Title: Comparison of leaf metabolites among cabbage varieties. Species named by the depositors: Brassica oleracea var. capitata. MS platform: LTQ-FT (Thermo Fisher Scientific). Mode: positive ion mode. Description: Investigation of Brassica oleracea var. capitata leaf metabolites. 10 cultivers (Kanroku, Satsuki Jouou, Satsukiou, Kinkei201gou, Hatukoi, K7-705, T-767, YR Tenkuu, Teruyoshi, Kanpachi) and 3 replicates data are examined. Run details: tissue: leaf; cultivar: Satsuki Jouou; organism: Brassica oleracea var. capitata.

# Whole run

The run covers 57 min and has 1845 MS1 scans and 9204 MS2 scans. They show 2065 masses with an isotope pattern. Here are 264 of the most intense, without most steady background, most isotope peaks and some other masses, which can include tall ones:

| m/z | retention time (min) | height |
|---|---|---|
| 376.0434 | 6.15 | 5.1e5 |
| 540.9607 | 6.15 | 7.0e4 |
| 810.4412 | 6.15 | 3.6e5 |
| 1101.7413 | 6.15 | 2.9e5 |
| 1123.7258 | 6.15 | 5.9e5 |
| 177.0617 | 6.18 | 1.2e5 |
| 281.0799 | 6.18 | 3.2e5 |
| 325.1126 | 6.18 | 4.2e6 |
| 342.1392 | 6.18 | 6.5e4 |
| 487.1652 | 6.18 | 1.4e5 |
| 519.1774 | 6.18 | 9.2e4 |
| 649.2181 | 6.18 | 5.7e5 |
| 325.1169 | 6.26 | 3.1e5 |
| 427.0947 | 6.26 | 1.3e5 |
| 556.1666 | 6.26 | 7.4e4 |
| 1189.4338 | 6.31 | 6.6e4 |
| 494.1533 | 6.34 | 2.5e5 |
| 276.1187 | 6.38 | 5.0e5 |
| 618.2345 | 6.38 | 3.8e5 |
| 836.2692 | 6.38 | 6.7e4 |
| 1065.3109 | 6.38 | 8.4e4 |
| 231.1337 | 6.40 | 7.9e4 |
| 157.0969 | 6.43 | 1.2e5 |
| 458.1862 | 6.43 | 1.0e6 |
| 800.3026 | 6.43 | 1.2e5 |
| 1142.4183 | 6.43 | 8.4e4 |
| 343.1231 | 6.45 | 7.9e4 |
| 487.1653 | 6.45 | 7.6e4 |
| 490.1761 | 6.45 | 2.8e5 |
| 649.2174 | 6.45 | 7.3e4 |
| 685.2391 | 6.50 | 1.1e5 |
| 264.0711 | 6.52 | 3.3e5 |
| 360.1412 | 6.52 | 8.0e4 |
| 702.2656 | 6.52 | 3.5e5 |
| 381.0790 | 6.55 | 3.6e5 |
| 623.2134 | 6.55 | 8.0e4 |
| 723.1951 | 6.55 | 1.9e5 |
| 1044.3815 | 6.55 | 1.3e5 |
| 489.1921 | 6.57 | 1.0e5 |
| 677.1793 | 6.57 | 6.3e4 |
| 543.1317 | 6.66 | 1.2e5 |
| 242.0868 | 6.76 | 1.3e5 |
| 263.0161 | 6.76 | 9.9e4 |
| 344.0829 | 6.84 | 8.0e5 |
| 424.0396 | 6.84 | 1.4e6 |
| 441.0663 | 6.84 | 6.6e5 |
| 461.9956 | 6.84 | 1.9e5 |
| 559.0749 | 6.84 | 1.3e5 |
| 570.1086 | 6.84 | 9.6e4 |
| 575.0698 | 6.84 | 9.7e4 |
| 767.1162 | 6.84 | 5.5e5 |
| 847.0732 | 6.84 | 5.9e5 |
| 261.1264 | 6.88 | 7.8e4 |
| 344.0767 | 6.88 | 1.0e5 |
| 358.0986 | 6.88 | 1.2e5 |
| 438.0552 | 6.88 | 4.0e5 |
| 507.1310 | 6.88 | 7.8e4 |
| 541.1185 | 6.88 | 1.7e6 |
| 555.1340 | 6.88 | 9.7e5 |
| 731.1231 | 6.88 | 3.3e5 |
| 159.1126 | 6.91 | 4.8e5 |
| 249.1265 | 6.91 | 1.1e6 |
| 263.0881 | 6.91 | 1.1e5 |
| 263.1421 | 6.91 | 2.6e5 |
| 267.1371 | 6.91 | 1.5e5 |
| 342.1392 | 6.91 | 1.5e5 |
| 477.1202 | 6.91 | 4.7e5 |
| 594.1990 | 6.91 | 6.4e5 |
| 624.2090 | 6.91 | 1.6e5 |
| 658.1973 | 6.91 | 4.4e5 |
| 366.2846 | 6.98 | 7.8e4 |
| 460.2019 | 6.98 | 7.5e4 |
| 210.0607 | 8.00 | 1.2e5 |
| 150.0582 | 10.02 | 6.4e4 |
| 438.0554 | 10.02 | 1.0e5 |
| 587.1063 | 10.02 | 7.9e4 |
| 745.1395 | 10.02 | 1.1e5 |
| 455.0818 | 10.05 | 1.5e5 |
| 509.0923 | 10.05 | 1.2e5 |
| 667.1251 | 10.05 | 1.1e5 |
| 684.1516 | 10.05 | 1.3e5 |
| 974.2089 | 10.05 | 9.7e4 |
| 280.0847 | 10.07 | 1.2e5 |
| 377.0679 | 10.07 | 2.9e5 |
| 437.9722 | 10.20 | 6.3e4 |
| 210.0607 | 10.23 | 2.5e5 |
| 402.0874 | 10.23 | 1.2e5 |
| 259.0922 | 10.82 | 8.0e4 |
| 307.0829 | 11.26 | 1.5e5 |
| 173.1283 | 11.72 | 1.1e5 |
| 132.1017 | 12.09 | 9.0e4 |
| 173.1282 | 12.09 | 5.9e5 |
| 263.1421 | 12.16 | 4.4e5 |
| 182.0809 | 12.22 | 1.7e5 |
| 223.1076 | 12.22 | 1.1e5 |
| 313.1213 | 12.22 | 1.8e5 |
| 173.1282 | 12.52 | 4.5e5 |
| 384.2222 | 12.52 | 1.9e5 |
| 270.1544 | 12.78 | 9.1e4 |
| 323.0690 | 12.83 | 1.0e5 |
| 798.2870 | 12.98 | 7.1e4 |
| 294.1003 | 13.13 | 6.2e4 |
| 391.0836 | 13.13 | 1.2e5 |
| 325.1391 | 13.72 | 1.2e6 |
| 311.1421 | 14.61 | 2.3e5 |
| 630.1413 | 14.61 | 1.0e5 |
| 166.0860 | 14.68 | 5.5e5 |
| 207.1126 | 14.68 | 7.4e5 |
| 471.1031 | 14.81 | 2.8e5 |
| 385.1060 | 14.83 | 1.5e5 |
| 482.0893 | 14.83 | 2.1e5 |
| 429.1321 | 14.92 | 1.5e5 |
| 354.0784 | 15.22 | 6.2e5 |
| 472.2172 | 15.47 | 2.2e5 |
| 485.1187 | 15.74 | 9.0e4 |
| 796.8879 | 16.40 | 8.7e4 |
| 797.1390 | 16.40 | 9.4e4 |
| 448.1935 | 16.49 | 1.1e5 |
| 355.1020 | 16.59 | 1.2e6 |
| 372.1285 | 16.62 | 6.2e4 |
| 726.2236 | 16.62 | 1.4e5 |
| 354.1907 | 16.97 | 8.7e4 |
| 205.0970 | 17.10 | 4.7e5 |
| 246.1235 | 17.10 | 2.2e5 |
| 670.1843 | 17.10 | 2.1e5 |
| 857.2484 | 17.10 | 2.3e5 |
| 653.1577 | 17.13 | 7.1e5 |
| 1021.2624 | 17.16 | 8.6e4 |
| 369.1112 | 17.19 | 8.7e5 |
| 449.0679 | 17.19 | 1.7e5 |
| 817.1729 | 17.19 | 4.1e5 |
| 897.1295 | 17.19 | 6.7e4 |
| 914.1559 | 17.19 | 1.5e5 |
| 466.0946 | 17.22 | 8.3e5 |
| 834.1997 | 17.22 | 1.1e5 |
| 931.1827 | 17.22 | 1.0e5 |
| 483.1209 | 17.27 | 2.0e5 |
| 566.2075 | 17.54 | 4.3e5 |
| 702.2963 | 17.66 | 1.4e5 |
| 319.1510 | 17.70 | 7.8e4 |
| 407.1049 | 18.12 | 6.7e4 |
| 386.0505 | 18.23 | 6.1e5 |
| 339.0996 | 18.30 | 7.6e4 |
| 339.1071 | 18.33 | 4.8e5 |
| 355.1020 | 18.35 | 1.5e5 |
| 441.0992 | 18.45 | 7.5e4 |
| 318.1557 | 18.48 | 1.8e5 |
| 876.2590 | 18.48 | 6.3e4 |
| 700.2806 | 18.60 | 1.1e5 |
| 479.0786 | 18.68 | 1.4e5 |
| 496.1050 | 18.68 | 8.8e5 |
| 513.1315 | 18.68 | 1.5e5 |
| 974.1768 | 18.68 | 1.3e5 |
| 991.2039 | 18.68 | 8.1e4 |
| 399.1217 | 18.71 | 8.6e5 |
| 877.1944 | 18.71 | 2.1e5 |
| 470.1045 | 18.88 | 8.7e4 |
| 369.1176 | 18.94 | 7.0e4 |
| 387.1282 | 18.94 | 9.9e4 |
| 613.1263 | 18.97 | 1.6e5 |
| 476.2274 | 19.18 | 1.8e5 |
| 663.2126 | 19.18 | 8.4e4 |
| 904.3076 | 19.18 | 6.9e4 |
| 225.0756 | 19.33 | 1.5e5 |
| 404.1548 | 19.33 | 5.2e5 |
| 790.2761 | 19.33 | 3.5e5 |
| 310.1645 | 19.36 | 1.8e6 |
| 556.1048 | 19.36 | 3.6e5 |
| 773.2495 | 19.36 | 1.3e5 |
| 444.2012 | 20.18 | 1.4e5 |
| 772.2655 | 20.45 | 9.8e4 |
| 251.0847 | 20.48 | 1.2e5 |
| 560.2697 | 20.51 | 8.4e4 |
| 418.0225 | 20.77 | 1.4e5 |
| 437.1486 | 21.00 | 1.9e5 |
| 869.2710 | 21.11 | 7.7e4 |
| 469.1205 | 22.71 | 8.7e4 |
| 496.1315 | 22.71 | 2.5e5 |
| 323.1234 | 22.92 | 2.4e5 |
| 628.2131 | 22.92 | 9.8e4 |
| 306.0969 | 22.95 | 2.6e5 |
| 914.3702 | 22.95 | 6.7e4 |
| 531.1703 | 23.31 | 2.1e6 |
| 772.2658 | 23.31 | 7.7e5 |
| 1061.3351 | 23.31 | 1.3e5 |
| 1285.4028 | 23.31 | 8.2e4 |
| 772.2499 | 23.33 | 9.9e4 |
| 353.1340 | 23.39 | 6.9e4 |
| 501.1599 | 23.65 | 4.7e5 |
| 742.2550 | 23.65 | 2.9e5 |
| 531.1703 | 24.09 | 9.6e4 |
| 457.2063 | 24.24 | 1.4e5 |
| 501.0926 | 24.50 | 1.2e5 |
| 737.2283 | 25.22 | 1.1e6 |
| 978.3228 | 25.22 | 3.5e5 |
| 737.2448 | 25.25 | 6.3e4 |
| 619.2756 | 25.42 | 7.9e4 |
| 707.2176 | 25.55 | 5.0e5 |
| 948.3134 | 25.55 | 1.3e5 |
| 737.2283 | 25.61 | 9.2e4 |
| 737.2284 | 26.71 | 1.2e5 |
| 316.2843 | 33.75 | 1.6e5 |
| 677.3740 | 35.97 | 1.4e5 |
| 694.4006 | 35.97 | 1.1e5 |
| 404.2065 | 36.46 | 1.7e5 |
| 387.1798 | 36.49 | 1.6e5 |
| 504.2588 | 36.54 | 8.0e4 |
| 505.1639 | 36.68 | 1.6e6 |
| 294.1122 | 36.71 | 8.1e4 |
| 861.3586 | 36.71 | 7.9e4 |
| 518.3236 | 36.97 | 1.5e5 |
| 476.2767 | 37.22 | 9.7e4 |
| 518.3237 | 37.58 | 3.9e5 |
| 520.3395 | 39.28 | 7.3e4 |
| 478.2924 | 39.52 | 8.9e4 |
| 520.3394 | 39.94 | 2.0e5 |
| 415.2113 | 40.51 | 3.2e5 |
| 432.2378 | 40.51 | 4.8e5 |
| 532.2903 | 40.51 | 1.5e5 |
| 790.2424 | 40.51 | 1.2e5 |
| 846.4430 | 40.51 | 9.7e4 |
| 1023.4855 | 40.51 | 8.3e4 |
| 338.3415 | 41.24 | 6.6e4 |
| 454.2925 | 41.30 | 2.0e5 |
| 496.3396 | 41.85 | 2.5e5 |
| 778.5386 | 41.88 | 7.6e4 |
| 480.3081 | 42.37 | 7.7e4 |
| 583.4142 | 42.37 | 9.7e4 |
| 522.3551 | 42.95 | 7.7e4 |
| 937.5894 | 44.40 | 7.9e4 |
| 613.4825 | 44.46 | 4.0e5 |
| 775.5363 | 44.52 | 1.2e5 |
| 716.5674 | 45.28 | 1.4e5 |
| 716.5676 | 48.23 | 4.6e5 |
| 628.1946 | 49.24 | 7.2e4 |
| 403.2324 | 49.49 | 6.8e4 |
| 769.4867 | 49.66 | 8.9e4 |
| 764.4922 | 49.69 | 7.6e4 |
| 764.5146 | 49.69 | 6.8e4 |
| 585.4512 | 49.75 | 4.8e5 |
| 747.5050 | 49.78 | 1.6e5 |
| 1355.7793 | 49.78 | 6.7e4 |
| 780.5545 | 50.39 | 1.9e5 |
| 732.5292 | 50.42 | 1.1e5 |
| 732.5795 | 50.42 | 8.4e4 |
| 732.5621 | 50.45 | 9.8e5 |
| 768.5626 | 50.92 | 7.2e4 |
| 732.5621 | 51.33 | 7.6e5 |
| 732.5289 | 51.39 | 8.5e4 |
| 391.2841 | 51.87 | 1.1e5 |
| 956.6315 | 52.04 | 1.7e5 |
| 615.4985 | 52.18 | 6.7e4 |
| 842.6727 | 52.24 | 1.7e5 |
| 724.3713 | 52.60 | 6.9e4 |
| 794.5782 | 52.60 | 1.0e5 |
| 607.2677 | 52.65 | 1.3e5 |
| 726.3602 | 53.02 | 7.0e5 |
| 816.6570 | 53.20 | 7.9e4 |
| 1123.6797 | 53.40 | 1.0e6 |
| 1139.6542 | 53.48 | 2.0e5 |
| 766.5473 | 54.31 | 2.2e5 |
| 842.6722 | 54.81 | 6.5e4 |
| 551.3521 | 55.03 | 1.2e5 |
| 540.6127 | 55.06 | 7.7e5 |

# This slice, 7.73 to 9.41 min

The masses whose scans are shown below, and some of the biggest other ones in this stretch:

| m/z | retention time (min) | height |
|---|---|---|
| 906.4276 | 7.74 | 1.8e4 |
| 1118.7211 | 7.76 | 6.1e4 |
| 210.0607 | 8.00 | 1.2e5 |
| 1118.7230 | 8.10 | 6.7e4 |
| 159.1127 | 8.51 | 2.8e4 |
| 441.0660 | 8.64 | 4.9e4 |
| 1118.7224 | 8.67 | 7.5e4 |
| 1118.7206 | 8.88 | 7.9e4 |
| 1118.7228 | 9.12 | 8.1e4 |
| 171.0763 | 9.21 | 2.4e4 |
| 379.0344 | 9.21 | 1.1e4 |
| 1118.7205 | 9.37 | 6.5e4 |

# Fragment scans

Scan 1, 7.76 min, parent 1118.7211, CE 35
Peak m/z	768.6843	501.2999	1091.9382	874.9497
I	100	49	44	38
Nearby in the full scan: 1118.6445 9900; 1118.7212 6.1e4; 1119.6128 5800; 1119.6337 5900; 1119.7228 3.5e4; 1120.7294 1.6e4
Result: [M+NH4]+ of C60H92N8O11; a weak lead is Aureobasidin A, CCC(C)C1NC(=O)C2CCCN2C(=O)C(Cc2ccccc2)N(C)C(=O)C(Cc2ccccc2)NC(=O)C(C(C)C)N(C)C(=O)C(C(C)CC)OC(=O)C(C(C)(C)O)N(C)C(=O)C(CC(C)C)NC(=O)C(C(C)C)N(C)C1=O or something close to it. Another ion of the same compound would help confirm this.

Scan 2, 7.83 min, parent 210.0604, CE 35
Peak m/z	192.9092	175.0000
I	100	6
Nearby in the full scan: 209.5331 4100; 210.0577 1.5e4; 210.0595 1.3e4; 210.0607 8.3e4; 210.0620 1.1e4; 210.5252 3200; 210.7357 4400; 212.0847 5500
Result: Reads as inorganic or metal-containing ion. This scan alone may not settle the call.

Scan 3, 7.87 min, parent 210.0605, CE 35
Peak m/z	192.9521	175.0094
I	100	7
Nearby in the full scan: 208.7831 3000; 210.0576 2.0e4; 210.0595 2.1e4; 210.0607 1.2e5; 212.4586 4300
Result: Reads as inorganic or metal-containing ion. This scan alone may not settle the call.

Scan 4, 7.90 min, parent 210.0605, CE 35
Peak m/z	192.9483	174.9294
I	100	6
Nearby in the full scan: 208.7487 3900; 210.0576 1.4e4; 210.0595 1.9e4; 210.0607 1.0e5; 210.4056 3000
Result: Reads as inorganic or metal-containing ion. This scan alone may not settle the call.

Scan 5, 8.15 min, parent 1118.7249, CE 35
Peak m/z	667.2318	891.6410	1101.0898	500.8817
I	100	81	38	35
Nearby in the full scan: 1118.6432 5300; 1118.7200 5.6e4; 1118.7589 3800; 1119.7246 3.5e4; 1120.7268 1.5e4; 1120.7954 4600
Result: [M+NH4]+ of C60H92N8O11; a weak lead is Aureobasidin A, CCC(C)C1NC(=O)C2CCCN2C(=O)C(Cc2ccccc2)N(C)C(=O)C(Cc2ccccc2)NC(=O)C(C(C)C)N(C)C(=O)C(C(C)CC)OC(=O)C(C(C)(C)O)N(C)C(=O)C(CC(C)C)NC(=O)C(C(C)C)N(C)C1=O or something close to it. Another ion of the same compound would help confirm this.

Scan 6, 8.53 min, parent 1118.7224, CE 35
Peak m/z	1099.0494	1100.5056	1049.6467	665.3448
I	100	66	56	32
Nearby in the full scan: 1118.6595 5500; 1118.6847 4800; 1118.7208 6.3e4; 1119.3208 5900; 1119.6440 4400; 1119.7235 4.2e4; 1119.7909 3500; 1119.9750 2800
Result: Best ion formula, uncertain: C60H96N9O11+. Another ion of the same compound would help confirm this. Some main peaks are unassigned, so the spectrum may be mixed.

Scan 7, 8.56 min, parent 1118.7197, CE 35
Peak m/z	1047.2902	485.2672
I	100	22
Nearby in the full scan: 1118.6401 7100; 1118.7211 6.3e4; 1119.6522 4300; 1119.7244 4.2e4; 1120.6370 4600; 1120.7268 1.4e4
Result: Best ion formula, uncertain: C60H96N9O11+. Another ion of the same compound would help confirm this. Some main peaks are unassigned, so the spectrum may be mixed.

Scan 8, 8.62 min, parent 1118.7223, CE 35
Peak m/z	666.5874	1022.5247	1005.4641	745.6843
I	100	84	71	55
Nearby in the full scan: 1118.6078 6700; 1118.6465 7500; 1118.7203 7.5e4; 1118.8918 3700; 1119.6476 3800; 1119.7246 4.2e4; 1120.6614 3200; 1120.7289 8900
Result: Best ion formula, uncertain: C60H96N9O11+. Another ion of the same compound would help confirm this. Some main peaks are unassigned, so the spectrum may be mixed.

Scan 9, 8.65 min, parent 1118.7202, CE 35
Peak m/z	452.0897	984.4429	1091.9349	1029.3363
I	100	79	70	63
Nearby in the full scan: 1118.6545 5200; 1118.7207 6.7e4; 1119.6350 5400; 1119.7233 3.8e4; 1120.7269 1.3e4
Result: Best ion formula, uncertain: C60H96N9O11+. Another ion of the same compound would help confirm this. Some main peaks are unassigned, so the spectrum may be mixed.

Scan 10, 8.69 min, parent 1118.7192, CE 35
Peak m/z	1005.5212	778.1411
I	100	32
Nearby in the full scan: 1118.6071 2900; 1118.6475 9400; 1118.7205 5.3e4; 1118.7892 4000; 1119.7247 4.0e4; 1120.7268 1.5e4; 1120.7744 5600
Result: Composition C60H96N9O11+; not identified further. Another ion of the same compound would help confirm this. Some main peaks are unassigned, so the spectrum may be mixed.

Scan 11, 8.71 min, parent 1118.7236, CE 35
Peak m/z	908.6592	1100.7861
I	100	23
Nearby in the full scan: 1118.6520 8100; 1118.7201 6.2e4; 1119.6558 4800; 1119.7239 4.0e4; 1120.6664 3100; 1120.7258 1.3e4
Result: Best ion formula, uncertain: C60H96N9O11+. Another ion of the same compound would help confirm this.

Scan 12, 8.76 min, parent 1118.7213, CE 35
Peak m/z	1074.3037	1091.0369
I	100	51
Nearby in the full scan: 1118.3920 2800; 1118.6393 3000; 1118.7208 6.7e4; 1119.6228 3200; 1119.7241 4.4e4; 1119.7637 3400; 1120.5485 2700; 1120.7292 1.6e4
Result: Best ion formula, uncertain: C60H96N9O11+. Another ion of the same compound would help confirm this. Some main peaks are unassigned, so the spectrum may be mixed.

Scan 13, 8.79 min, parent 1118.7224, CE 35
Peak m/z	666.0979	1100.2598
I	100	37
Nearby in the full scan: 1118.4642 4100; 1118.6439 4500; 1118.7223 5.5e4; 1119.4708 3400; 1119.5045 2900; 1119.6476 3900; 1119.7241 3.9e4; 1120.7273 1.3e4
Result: Best ion formula, uncertain: C60H96N9O11+. Another ion of the same compound would help confirm this. Some main peaks are unassigned, so the spectrum may be mixed.

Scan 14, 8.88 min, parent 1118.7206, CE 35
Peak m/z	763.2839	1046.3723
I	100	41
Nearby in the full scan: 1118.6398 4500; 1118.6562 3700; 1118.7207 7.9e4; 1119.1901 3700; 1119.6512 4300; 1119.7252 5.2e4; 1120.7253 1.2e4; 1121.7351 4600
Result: Best ion formula, uncertain: C60H96N9O11+. Another ion of the same compound would help confirm this. Some main peaks are unassigned, so the spectrum may be mixed.

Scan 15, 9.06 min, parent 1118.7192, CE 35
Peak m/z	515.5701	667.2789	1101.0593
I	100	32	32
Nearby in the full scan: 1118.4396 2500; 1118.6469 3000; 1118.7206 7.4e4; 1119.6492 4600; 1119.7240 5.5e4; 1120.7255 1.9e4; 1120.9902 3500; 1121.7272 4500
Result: Best ion formula, uncertain: C60H96N9O11+. Another ion of the same compound would help confirm this. Some main peaks are unassigned, so the spectrum may be mixed.

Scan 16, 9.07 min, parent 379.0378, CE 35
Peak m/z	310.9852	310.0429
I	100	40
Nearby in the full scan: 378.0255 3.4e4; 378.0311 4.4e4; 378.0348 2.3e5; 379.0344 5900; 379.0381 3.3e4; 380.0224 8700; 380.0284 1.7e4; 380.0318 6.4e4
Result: Reads as inorganic or metal-containing ion. This scan alone may not settle the call.

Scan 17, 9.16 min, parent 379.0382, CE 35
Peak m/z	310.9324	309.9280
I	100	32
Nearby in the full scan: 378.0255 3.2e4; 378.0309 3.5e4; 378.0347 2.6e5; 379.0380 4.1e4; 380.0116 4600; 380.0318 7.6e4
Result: Reads as inorganic or metal-containing ion. This scan alone may not settle the call.

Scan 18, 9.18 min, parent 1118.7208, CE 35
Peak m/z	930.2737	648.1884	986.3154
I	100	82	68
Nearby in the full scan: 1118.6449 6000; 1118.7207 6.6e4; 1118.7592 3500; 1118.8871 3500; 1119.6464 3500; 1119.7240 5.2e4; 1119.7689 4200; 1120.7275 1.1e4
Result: Best ion formula, uncertain: C60H96N9O11+. Another ion of the same compound would help confirm this. Some main peaks are unassigned, so the spectrum may be mixed.

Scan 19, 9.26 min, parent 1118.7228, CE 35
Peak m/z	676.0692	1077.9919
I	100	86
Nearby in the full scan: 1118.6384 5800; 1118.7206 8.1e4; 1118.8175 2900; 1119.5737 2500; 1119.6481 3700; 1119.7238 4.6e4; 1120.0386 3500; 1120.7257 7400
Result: Best ion formula, uncertain: C60H96N9O11+. Another ion of the same compound would help confirm this. Some main peaks are unassigned, so the spectrum may be mixed.

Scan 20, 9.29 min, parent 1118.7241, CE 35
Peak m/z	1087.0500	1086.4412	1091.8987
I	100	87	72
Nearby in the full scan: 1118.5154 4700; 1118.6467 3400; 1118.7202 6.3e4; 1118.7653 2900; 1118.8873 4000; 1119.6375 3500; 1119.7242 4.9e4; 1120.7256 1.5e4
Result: Best ion formula, uncertain: C60H96N9O11+. Another ion of the same compound would help confirm this. Some main peaks are unassigned, so the spectrum may be mixed.

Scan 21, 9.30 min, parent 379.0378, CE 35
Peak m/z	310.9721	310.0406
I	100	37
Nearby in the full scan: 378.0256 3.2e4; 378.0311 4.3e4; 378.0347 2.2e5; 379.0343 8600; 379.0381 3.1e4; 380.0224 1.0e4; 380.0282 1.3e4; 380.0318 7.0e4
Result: Reads as inorganic or metal-containing ion. This scan alone may not settle the call.

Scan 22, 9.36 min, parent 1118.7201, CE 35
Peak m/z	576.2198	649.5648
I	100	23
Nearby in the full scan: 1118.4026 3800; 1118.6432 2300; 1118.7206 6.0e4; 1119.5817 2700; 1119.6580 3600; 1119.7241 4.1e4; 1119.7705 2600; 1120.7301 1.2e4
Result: Best ion formula, uncertain: C60H96N9O11+. Another ion of the same compound would help confirm this. Some main peaks are unassigned, so the spectrum may be mixed.

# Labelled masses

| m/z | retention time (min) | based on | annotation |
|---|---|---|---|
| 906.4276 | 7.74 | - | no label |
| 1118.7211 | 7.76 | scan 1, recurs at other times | tentatively Aureobasidin A or an isomer, C60H92N8O11 [M+NH4]+ (perhaps background, or a peak's tail) |
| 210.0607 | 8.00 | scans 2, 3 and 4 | probably an inorganic or metal-containing ion |
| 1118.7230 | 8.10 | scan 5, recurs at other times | tentatively Aureobasidin A or an isomer, C60H92N8O11 [M+NH4]+ (perhaps background, or a peak's tail) |
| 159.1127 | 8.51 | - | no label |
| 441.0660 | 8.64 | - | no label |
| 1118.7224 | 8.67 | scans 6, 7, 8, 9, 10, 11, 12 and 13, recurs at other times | tentatively C60H96N9O11+ (the spectrum may be mixed) (perhaps background, or a peak's tail) |
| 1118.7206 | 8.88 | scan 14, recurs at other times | tentatively C60H96N9O11+ (the spectrum may be mixed) (perhaps background, or a peak's tail) |
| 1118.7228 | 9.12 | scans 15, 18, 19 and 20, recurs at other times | tentatively C60H96N9O11+ (the spectrum may be mixed) (perhaps background, or a peak's tail) |
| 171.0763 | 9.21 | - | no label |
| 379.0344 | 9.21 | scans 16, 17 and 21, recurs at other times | probably an inorganic or metal-containing ion (perhaps background, or a peak's tail) |
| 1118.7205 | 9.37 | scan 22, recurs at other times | tentatively C60H96N9O11+ (the spectrum may be mixed) (perhaps background, or a peak's tail) |